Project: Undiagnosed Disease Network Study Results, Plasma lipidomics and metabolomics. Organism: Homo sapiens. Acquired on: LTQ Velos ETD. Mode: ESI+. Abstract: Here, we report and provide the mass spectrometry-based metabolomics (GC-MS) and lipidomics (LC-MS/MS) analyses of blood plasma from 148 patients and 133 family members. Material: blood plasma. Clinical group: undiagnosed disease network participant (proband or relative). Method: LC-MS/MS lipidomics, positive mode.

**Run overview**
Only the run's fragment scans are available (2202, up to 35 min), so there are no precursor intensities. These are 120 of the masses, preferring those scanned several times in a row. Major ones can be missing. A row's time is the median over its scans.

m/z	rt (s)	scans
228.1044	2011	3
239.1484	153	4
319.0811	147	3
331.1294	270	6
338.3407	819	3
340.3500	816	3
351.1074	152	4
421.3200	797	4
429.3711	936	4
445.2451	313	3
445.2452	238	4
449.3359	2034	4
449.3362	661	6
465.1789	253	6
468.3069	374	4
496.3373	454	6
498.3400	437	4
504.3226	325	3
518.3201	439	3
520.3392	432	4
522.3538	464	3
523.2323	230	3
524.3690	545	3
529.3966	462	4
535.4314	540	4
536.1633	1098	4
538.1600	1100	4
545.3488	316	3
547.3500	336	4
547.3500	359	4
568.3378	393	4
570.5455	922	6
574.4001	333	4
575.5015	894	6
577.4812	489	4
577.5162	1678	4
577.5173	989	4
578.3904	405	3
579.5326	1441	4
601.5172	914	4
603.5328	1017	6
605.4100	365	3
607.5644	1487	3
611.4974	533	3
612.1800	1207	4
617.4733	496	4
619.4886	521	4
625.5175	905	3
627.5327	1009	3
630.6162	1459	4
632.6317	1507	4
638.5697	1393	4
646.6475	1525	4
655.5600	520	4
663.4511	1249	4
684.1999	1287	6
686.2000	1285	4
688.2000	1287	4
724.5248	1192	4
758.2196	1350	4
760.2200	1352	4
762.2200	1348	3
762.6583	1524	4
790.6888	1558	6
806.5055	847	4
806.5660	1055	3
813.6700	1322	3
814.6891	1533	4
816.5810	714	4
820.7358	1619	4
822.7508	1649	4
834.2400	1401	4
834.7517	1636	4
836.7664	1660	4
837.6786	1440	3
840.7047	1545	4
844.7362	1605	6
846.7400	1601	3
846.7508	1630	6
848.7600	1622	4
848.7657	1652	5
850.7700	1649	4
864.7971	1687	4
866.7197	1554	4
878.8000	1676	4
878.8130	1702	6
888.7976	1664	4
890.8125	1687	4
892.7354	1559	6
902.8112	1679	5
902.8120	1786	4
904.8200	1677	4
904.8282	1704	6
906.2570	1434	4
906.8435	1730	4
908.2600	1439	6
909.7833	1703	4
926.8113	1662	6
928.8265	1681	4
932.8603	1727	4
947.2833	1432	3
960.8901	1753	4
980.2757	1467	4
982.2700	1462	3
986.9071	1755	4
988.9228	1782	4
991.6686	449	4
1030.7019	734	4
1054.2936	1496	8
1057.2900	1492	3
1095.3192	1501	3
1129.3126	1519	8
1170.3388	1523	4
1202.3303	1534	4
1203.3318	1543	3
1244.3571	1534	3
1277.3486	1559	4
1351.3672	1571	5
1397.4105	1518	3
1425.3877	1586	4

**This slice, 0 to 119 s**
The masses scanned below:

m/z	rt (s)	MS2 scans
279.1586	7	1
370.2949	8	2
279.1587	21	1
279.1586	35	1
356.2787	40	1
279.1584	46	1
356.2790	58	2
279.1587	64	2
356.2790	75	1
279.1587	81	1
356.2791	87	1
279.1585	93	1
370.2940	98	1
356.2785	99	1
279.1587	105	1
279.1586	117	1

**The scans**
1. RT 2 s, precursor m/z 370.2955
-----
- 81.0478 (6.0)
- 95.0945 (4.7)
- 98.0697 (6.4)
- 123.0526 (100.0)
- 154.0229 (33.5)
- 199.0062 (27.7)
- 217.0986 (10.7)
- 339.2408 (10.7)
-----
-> Best ion formula, uncertain: C21H40NO4+. A better scan would help confirm this.

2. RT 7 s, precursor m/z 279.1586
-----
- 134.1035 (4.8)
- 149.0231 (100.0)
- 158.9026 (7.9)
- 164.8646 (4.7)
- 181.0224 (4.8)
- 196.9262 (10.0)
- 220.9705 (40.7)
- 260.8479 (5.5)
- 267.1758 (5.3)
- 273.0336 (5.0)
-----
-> Likely formula C16H22O4 ([M+H]+, ion C16H23O4+). A better scan would help confirm this.
Peak formulas, by exact mass: 149.0231 = C8H5O3+

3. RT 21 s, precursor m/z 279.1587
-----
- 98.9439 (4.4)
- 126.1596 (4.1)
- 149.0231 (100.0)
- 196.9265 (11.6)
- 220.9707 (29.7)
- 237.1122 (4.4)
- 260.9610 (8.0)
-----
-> Likely formula C16H22O4 ([M+H]+, ion C16H23O4+). Likely class: Benzene and substituted derivatives.
Peak formulas, by exact mass: 149.0231 = C8H5O3+; 237.1122 = C13H17O4+ (C3H6 lost)

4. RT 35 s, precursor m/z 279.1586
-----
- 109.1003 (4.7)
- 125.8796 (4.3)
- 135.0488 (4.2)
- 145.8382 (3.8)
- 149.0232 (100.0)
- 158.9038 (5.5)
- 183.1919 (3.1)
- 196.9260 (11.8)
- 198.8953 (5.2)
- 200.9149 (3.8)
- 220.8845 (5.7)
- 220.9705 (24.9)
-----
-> Likely formula C16H22O4 ([M+H]+, ion C16H23O4+). Likely class: Benzene and substituted derivatives.
Peak formulas, by exact mass: 109.1003 = C8H13+; 149.0232 = C8H5O3+

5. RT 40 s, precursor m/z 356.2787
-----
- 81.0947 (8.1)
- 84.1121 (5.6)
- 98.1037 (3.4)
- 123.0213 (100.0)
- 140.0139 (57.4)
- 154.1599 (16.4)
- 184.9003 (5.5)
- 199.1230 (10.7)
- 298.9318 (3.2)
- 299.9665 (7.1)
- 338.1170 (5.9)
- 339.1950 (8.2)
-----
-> Best ion formula, uncertain: C20H38NO4+. A better scan would help confirm this. Much of the strong signal is not assigned to this ion.

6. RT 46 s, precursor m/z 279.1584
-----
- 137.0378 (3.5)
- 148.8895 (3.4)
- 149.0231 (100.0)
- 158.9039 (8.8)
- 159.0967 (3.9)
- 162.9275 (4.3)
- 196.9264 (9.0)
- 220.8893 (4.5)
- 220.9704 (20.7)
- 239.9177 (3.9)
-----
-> Likely formula C16H22O4 ([M+H]+, ion C16H23O4+). Likely class: Benzene and substituted derivatives. A better scan would help confirm this.
Peak formulas, by exact mass: 149.0231 = C8H5O3+

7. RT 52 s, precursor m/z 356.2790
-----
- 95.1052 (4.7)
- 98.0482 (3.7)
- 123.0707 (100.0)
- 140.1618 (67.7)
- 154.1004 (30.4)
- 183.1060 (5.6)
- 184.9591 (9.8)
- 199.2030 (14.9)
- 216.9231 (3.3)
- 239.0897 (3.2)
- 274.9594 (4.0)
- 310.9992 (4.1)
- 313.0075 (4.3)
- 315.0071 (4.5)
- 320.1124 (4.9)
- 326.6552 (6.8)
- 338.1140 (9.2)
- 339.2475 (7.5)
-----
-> Best ion formula, uncertain: C20H38NO4+. A better scan would help confirm this. Much of the strong signal is not assigned to this ion.

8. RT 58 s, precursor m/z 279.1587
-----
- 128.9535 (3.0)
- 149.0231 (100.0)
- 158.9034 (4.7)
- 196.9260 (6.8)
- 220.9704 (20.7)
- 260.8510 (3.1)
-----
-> Likely formula C16H22O4 ([M+H]+, ion C16H23O4+). Likely class: Benzene and substituted derivatives.
Peak formulas, by exact mass: 149.0231 = C8H5O3+

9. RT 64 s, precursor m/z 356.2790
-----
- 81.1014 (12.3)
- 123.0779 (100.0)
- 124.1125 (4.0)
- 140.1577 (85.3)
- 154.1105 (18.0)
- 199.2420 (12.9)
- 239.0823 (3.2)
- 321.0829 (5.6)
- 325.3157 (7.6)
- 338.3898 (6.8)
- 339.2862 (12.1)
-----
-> Best ion formula, uncertain: C20H38NO4+. A better scan would help confirm this. Much of the strong signal is not assigned to this ion.

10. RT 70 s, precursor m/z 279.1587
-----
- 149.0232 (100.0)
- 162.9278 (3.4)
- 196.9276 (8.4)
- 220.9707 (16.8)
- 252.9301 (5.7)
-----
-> Likely formula C16H22O4 ([M+H]+, ion C16H23O4+).
Peak formulas, by exact mass: 149.0232 = C8H5O3+

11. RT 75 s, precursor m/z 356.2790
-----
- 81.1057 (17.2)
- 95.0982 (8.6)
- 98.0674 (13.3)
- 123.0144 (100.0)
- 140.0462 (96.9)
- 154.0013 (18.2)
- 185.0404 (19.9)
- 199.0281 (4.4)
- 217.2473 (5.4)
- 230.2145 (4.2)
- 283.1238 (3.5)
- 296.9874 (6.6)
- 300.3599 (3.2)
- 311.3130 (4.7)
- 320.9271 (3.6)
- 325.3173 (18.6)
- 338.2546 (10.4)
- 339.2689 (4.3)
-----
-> Best ion formula, uncertain: C20H38NO4+. A better scan would help confirm this. Much of the strong signal is not assigned to this ion.

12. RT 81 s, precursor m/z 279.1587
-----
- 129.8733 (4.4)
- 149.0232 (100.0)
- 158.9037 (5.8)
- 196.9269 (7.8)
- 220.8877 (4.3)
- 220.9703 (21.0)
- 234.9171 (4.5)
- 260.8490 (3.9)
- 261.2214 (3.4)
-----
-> Likely formula C16H22O4 ([M+H]+, ion C16H23O4+). A better scan would help confirm this.
Peak formulas, by exact mass: 149.0232 = C8H5O3+

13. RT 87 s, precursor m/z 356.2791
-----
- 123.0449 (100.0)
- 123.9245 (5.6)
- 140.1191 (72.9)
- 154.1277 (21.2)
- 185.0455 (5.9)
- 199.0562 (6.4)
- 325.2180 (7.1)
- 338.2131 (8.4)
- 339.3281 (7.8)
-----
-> Best ion formula, uncertain: C20H38NO4+. A better scan would help confirm this.

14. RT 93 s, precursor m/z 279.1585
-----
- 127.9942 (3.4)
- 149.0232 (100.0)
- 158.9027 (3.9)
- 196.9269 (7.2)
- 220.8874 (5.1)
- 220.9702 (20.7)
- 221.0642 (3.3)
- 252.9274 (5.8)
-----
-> Likely formula C16H22O4 ([M+H]+, ion C16H23O4+).
Peak formulas, by exact mass: 149.0232 = C8H5O3+

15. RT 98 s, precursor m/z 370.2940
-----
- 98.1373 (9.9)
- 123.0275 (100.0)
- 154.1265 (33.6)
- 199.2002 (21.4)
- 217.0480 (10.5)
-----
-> Best ion formula, uncertain: C21H40NO4+. A better scan would help confirm this. Much of the strong signal is not assigned to this ion.

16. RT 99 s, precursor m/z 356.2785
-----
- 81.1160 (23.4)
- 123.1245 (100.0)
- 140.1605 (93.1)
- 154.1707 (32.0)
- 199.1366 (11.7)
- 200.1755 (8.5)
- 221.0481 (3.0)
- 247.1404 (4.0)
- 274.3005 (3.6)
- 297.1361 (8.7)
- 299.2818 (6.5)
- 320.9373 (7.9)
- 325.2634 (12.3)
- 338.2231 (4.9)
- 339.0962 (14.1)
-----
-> Best ion formula, uncertain: C20H38NO4+. A better scan would help confirm this. Much of the strong signal is not assigned to this ion.

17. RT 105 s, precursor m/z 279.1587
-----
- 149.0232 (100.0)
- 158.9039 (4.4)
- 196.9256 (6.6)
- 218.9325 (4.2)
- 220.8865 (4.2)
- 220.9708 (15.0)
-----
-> Likely formula C16H22O4 ([M+H]+, ion C16H23O4+). Likely class: Benzene and substituted derivatives.
Peak formulas, by exact mass: 149.0232 = C8H5O3+

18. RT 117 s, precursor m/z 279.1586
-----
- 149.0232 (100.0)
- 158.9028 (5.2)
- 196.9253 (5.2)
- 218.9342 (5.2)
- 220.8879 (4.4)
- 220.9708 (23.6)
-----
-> Likely formula C16H22O4 ([M+H]+, ion C16H23O4+). Likely class: Benzene and substituted derivatives.
Peak formulas, by exact mass: 149.0232 = C8H5O3+

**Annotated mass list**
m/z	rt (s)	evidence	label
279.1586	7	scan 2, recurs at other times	probably C16H22O4 [M+H]+ (perhaps background, or a peak's tail)
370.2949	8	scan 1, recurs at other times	tentatively C21H40NO4+ (perhaps background, or a peak's tail)
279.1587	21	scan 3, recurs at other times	probably C16H22O4 [M+H]+ (perhaps background, or a peak's tail)
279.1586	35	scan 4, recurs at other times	probably C16H22O4 [M+H]+ (perhaps background, or a peak's tail)
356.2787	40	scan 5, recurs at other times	tentatively C20H38NO4+ (the spectrum may be mixed) (perhaps background, or a peak's tail)
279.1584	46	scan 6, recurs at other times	probably C16H22O4 [M+H]+ (perhaps background, or a peak's tail)
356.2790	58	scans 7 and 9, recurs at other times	tentatively C20H38NO4+ (the spectrum may be mixed) (perhaps background, or a peak's tail)
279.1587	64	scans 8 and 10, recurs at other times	probably C16H22O4 [M+H]+ (perhaps background, or a peak's tail)
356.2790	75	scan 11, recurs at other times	tentatively C20H38NO4+ (the spectrum may be mixed) (perhaps background, or a peak's tail)
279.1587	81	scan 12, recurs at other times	probably C16H22O4 [M+H]+ (perhaps background, or a peak's tail)
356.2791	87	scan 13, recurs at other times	tentatively C20H38NO4+ (perhaps background, or a peak's tail)
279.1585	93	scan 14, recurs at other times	probably C16H22O4 [M+H]+ (perhaps background, or a peak's tail)
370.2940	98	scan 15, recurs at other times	tentatively C21H40NO4+ (the spectrum may be mixed) (perhaps background, or a peak's tail)
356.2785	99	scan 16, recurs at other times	tentatively C20H38NO4+ (the spectrum may be mixed) (perhaps background, or a peak's tail)
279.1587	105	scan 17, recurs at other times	probably C16H22O4 [M+H]+ (perhaps background, or a peak's tail)
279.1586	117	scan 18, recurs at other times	probably C16H22O4 [M+H]+ (perhaps background, or a peak's tail)